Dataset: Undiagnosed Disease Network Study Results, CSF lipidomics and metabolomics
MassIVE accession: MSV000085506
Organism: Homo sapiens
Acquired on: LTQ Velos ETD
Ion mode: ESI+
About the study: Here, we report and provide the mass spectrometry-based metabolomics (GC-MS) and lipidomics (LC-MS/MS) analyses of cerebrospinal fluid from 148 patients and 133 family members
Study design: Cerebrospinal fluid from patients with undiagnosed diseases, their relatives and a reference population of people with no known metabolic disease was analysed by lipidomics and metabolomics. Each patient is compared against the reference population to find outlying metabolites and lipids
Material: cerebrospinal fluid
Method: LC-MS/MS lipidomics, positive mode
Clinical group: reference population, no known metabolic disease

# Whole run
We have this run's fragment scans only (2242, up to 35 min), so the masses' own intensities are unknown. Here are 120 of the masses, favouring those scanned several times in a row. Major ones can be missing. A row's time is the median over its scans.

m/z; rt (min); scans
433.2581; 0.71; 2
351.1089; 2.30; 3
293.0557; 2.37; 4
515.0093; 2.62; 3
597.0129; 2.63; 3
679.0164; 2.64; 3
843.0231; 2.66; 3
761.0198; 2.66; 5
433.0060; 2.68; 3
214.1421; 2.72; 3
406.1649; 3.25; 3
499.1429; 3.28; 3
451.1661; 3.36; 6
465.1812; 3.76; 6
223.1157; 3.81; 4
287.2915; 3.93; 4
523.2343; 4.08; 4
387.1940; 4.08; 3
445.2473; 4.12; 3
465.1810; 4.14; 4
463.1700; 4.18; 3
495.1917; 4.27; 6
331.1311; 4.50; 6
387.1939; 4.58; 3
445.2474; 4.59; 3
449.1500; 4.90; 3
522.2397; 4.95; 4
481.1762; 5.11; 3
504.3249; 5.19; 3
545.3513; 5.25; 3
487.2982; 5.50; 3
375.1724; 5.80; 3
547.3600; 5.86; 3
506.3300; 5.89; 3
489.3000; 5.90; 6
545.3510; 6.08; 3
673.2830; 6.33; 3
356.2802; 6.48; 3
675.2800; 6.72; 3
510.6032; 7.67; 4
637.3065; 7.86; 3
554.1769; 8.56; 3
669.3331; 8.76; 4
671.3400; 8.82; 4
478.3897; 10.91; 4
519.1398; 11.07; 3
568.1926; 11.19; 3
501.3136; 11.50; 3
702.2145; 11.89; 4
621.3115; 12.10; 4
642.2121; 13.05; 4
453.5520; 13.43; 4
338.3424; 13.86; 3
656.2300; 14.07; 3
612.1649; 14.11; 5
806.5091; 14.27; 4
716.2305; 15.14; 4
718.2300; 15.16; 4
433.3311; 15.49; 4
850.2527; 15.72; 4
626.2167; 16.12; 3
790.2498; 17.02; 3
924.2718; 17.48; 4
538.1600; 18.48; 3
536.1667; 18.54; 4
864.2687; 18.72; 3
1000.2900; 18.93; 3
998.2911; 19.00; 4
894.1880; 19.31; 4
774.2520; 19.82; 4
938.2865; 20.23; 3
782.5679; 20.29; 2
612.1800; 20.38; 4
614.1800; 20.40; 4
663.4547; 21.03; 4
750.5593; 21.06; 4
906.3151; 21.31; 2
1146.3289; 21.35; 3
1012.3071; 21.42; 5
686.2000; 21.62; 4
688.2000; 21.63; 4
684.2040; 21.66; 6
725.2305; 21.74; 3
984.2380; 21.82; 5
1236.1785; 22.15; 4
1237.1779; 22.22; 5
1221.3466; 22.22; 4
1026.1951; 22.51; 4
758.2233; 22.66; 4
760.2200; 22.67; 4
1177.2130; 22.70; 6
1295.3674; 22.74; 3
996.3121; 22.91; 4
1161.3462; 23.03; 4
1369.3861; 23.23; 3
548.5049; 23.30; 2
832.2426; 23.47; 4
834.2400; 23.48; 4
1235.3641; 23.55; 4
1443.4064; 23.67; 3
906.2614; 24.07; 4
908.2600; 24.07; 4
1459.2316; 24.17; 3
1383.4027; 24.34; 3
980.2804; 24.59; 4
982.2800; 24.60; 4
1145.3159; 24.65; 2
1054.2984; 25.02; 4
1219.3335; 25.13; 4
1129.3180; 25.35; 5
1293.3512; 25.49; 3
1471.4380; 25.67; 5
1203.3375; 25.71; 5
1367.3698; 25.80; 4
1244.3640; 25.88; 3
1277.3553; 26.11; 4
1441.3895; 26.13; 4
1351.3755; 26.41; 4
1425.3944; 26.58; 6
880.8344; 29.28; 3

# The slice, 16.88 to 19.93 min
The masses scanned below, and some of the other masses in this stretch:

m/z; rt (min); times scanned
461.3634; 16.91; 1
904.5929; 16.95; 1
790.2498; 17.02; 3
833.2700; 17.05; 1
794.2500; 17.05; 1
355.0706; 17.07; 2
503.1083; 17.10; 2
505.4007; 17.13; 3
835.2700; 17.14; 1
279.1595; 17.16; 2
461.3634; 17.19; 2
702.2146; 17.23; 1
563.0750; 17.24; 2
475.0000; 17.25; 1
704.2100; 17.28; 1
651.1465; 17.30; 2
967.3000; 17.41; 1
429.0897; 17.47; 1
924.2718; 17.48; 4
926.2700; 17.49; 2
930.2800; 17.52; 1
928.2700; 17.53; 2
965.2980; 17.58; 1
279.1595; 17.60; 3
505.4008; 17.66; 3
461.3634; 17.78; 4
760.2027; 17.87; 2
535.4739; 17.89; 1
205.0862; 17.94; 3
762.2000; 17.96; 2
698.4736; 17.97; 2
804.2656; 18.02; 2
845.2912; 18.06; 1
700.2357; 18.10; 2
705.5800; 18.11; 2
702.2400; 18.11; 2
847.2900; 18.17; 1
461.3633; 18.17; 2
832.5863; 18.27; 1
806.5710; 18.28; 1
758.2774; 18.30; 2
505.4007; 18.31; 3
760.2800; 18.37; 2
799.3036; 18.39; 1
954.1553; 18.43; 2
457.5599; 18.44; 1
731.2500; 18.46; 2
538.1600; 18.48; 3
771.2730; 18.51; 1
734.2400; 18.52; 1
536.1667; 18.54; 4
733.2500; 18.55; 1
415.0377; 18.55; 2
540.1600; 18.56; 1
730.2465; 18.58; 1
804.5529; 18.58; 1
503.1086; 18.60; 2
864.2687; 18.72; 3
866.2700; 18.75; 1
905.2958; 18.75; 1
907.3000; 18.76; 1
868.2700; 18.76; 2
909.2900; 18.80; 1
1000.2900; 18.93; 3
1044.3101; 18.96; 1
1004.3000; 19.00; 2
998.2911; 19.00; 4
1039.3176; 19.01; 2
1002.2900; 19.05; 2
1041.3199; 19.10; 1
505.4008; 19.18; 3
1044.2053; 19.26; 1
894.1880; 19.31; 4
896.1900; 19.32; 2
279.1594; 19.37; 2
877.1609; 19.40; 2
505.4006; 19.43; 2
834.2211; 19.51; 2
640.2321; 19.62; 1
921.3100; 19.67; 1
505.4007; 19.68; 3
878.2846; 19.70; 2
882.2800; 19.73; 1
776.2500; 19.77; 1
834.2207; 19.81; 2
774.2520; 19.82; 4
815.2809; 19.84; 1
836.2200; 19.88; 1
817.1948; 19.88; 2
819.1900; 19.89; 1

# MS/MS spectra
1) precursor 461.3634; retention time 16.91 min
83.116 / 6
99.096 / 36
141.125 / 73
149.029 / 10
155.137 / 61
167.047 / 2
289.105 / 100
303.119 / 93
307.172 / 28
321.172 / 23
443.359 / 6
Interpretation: Tentative composition C29H49O4+. This scan alone may not settle the call. Some main peaks are unassigned, so the spectrum may be mixed.

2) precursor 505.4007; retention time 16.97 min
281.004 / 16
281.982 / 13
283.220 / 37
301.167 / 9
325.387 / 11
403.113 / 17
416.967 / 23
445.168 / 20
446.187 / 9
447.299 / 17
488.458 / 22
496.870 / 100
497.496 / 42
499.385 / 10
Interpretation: Tentative composition C30H53N2O4+. This scan alone may not settle the call. Some main peaks are unassigned, so the spectrum may be mixed.

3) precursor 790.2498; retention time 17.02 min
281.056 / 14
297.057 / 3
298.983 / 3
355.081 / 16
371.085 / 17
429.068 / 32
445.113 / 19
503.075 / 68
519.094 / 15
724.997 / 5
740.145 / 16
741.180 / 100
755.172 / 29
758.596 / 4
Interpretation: Reads as siloxane background ion. This scan alone may not settle the call. Estimated probability 0.93.

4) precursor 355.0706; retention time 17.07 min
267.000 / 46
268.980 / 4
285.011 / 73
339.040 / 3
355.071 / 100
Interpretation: Reads as siloxane background ion. Estimated probability 0.95.

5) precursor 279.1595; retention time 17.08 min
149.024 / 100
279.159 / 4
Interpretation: C16H23O4+; most likely C16H22O4 as [M+H]+. No structure assigned. Estimated probability 0.80. Class: Benzene and substituted derivatives. This scan alone may not settle the call.
Fragment ions: 149.024 = C8H5O3+; 279.159 = C16H23O4+ (precursor)
Chance of each structure for C16H22O4 [M+H]+: Dibutyl phthalate, CCCCOC(=O)c1ccccc1C(=O)OCCCC (0.27); Diisobutyl phthalate, CC(C)COC(=O)c1ccccc1C(=O)OCC(C)C (0.05); Octyl hydrogen phthalate, CCCCCCCCOC(=O)c1ccccc1C(=O)O (0.04); other (0.64)

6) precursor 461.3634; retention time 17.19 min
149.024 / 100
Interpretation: Tentatively 1-O-decyl 2-O-undecyl benzene-1,2-dicarboxylate, CCCCCCCCCCCOC(=O)c1ccccc1C(=O)OCCCCCCCCCC or a related isomer (C29H48O4, [M+H]+). Estimated probability 0.51. Class: Benzene and substituted derivatives.
Fragment ions: 149.024 = C8H5O3+
Chance of each structure for C29H48O4 [M+H]+: 1-O-decyl 2-O-undecyl benzene-1,2-dicarboxylate, CCCCCCCCCCCOC(=O)c1ccccc1C(=O)OCCCCCCCCCC (0.37); 1-O-decyl 2-O-(9-methyldecyl) benzene-1,2-dicarboxylate, CCCCCCCCCCOC(=O)c1ccccc1C(=O)OCCCCCCCCC(C)C (0.10); 2-O-(8-methylnonyl) 1-O-undecyl benzene-1,2-dicarboxylate, CCCCCCCCCCCOC(=O)c1ccccc1C(=O)OCCCCCCCC(C)C (0.05); 2-O-heptan-2-yl 1-O-tetradecyl benzene-1,2-dicarboxylate, CCCCCCCCCCCCCCOC(=O)c1ccccc1C(=O)OC(C)CCCCC (0.03); other (0.45)

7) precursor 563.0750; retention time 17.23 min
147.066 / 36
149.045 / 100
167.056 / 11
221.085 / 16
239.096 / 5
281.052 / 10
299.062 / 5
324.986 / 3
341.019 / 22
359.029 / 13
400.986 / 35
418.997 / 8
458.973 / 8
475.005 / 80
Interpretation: Reads as siloxane background ion. Estimated probability 0.95.

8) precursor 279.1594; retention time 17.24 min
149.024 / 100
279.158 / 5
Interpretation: C16H23O4+; most likely C16H22O4 as [M+H]+. No structure assigned. Estimated probability 0.78. Class: Benzene and substituted derivatives.
Fragment ions: 149.024 = C8H5O3+; 279.158 = C16H23O4+ (precursor)

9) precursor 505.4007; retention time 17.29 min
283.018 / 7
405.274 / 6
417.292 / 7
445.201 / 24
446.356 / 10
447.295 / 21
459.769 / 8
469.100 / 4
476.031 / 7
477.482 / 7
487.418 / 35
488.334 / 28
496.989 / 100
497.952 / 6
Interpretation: Tentative composition C30H53N2O4+. This scan alone may not settle the call. Some main peaks are unassigned, so the spectrum may be mixed.

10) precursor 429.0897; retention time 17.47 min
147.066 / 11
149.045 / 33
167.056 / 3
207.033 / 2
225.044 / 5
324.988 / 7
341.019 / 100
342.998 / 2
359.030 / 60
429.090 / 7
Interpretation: Reads as siloxane background ion. Estimated probability 0.95.

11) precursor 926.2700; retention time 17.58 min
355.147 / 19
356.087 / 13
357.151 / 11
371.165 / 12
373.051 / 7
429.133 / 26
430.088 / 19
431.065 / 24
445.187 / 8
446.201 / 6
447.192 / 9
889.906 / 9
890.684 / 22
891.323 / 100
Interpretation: Reads as siloxane background ion. This scan alone may not settle the call. Estimated probability 0.93.

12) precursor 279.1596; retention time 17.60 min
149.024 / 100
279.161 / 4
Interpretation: C16H23O4+; most likely C16H22O4 as [M+H]+. No structure assigned. Estimated probability 0.83.
Fragment ions: 149.024 = C8H5O3+; 279.161 = C16H23O4+ (precursor)

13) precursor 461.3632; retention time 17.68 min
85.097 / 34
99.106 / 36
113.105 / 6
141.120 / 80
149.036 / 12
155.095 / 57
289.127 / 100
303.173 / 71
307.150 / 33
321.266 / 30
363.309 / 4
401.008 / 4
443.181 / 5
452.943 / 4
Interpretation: The ion is C29H49O4+. This scan alone may not settle the call. Some main peaks are unassigned, so the spectrum may be mixed.

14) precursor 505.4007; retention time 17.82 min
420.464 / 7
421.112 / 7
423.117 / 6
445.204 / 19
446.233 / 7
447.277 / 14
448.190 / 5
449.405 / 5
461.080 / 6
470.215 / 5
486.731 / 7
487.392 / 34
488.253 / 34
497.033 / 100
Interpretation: Tentative composition C30H53N2O4+. This scan alone may not settle the call.

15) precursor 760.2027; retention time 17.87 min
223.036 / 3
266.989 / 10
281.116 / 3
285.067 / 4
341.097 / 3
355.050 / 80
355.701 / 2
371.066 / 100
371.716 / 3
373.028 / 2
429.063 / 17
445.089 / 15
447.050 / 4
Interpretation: Reads as siloxane background ion. This scan alone may not settle the call. Estimated probability 0.93.

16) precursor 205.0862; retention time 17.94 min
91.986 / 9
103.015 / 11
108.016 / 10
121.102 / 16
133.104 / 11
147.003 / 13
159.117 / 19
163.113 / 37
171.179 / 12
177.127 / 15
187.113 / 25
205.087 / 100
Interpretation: Tentative composition C12H13O3+. This scan alone may not settle the call.

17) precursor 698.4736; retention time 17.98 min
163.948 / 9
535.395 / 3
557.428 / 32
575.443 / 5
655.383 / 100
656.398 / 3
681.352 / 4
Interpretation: The ion is C36H70NNaO8P+. This scan alone may not settle the call. Some main peaks are unassigned, so the spectrum may be mixed.

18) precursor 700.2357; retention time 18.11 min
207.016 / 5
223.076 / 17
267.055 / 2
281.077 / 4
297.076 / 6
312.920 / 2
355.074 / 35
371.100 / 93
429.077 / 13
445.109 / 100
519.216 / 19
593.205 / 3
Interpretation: Reads as siloxane background ion. This scan alone may not settle the call. Estimated probability 0.93.

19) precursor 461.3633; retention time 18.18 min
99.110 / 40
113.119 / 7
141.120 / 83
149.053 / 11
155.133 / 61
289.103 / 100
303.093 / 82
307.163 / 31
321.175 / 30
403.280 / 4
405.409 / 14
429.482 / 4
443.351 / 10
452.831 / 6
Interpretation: The ion is C29H49O4+. This scan alone may not settle the call. Some main peaks are unassigned, so the spectrum may be mixed.

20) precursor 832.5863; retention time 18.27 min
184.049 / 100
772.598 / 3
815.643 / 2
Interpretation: Tentative composition C48H83NO8P+. This scan alone may not settle the call.

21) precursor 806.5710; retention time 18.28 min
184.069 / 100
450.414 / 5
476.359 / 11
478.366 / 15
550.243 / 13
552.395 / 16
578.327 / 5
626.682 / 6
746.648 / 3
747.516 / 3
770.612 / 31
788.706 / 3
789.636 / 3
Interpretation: The ion is C46H81NO8P+.

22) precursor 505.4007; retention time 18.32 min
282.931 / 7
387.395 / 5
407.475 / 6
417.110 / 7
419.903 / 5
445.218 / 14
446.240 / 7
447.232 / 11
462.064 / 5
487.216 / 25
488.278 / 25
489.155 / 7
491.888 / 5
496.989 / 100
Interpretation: Tentative composition C30H53N2O4+. This scan alone may not settle the call. Some main peaks are unassigned, so the spectrum may be mixed.

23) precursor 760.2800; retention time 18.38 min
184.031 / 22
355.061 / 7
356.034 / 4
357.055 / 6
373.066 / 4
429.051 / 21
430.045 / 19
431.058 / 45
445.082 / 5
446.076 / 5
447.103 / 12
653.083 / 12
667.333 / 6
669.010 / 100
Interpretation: Reads as siloxane background ion. This scan alone may not settle the call. Estimated probability 0.93.

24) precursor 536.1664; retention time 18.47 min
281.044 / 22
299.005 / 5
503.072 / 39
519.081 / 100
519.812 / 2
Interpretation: Reads as siloxane background ion. This scan alone may not settle the call. Estimated probability 0.93.

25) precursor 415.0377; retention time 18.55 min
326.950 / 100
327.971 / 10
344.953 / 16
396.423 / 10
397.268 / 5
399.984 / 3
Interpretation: Reads as inorganic or metal-containing ion. Estimated probability 0.80.

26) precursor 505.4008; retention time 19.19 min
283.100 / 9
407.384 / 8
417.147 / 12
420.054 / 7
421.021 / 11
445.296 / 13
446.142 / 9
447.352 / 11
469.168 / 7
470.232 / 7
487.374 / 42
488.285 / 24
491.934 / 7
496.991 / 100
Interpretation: Tentative composition C30H53N2O4+. This scan alone may not settle the call. Some main peaks are unassigned, so the spectrum may be mixed.

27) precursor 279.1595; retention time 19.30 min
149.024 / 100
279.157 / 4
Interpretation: C16H23O4+; most likely C16H22O4 as [M+H]+. No structure assigned. Estimated probability 0.78. Class: Benzene and substituted derivatives.
Fragment ions: 149.024 = C8H5O3+; 279.157 = C16H23O4+ (precursor)
Chance of each structure for C16H22O4 [M+H]+: Octyl hydrogen phthalate, CCCCCCCCOC(=O)c1ccccc1C(=O)O (0.28); Dibutyl phthalate, CCCCOC(=O)c1ccccc1C(=O)OCCCC (0.07); Diisobutyl phthalate, CC(C)COC(=O)c1ccccc1C(=O)OCC(C)C (0.07); other (0.58)

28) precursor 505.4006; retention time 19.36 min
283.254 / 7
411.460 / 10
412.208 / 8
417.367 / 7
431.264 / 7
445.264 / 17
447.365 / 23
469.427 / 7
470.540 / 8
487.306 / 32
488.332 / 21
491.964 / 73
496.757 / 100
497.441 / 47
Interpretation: Tentative composition C30H53N2O4+. This scan alone may not settle the call.

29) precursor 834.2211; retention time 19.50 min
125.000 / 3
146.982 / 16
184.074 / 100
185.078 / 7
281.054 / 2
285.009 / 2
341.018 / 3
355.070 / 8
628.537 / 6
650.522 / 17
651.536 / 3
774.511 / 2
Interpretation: Reads as siloxane background ion. This scan alone may not settle the call. Estimated probability 0.93.

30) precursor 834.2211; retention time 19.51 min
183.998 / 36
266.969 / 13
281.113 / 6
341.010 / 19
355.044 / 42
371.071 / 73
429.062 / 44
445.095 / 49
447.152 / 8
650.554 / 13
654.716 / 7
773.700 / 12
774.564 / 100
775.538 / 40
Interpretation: Reads as siloxane background ion. This scan alone may not settle the call. Estimated probability 0.93.

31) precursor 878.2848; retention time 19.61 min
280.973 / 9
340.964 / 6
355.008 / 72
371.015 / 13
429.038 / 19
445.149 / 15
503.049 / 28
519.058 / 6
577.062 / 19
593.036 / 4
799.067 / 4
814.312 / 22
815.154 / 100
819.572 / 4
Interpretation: Reads as siloxane background ion. This scan alone may not settle the call. Estimated probability 0.93.

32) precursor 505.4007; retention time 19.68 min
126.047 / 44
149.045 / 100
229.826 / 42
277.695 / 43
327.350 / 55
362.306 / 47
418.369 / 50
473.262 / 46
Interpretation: Tentative composition C30H53N2O4+. This scan alone may not settle the call.

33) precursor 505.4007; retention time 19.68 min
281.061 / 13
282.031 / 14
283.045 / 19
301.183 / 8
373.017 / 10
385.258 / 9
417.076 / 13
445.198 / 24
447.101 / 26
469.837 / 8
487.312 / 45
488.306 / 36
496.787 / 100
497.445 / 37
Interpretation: Tentative composition C30H53N2O4+. This scan alone may not settle the call. Some main peaks are unassigned, so the spectrum may be mixed.

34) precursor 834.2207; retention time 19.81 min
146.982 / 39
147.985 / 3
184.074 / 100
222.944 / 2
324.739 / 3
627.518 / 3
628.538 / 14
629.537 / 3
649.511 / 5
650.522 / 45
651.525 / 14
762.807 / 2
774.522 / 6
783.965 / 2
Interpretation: Reads as siloxane background ion. This scan alone may not settle the call. Estimated probability 0.93.

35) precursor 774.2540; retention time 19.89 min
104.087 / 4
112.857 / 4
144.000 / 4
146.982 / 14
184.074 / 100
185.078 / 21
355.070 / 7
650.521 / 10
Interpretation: Reads as siloxane background ion. This scan alone may not settle the call. Estimated probability 0.93.

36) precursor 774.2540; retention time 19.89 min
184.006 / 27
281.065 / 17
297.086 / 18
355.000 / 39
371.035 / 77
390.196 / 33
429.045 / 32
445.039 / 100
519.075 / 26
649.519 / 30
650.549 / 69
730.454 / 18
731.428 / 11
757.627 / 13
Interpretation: Reads as siloxane background ion. This scan alone may not settle the call. Estimated probability 0.93.

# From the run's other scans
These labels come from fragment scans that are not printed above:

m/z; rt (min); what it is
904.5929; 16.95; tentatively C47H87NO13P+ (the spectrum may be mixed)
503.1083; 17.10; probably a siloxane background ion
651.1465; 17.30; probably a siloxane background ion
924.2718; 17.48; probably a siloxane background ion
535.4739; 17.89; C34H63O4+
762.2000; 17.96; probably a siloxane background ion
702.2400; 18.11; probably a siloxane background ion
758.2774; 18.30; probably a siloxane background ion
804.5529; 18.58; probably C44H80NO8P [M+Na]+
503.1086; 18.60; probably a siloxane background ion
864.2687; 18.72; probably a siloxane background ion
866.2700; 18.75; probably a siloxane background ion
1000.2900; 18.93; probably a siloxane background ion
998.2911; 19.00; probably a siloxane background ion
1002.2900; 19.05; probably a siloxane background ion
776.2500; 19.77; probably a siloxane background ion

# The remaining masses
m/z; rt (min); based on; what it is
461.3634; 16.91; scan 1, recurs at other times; tentatively C29H49O4+ (the spectrum may be mixed) (perhaps background, or a peak's tail)
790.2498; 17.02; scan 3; probably a siloxane background ion
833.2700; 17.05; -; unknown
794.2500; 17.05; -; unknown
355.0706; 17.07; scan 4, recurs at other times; probably a siloxane background ion (perhaps background, or a peak's tail)
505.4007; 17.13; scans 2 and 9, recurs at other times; tentatively C30H53N2O4+ (the spectrum may be mixed) (perhaps background, or a peak's tail)
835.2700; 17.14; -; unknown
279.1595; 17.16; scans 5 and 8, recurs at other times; probably C16H22O4 [M+H]+ (perhaps background, or a peak's tail)
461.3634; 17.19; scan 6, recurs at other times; tentatively 1-O-decyl 2-O-undecyl benzene-1,2-dicarboxylate or an isomer, C29H48O4 [M+H]+, usually a lab contaminant (perhaps background, or a peak's tail)
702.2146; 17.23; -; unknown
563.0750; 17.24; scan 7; probably a siloxane background ion
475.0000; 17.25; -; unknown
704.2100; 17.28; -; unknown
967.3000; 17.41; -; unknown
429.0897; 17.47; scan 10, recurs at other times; probably a siloxane background ion (perhaps background, or a peak's tail)
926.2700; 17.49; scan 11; probably a siloxane background ion
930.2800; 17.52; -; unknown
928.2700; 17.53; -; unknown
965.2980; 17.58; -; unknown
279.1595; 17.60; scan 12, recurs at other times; probably C16H22O4 [M+H]+ (perhaps background, or a peak's tail)
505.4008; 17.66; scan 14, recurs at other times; tentatively C30H53N2O4+ (perhaps background, or a peak's tail)
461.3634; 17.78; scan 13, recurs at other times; probably C29H49O4+ (the spectrum may be mixed) (perhaps background, or a peak's tail)
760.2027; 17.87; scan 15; probably a siloxane background ion
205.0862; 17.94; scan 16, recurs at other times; tentatively C12H13O3+ (perhaps background, or a peak's tail)
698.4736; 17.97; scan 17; probably C36H70NNaO8P+ (the spectrum may be mixed)
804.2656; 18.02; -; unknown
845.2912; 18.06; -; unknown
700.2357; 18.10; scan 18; probably a siloxane background ion
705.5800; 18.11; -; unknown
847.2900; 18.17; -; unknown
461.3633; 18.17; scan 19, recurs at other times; probably C29H49O4+ (the spectrum may be mixed) (perhaps background, or a peak's tail)
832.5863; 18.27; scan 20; tentatively C48H83NO8P+
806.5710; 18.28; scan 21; probably C46H81NO8P+
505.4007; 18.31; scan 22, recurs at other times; tentatively C30H53N2O4+ (the spectrum may be mixed) (perhaps background, or a peak's tail)
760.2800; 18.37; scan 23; probably a siloxane background ion
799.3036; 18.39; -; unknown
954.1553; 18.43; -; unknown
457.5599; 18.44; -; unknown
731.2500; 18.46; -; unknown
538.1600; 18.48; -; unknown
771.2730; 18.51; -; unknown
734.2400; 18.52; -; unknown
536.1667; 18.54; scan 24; probably a siloxane background ion
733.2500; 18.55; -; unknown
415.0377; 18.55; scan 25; probably an inorganic or metal-containing ion
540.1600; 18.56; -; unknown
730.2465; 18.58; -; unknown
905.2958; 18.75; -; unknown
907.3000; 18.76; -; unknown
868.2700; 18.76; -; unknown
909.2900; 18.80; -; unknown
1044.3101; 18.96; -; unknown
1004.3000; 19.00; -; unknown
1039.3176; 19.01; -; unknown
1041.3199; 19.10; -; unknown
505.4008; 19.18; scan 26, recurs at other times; tentatively C30H53N2O4+ (the spectrum may be mixed) (perhaps background, or a peak's tail)
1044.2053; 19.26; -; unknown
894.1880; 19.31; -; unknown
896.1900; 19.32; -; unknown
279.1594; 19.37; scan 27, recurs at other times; probably C16H22O4 [M+H]+ (perhaps background, or a peak's tail)
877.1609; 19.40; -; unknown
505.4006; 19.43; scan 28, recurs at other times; tentatively C30H53N2O4+ (perhaps background, or a peak's tail)
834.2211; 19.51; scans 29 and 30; probably a siloxane background ion
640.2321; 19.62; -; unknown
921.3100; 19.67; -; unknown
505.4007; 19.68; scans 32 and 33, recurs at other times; tentatively C30H53N2O4+ (perhaps background, or a peak's tail)
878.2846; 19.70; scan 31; probably a siloxane background ion
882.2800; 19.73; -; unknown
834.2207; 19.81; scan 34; probably a siloxane background ion
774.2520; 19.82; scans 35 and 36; probably a siloxane background ion
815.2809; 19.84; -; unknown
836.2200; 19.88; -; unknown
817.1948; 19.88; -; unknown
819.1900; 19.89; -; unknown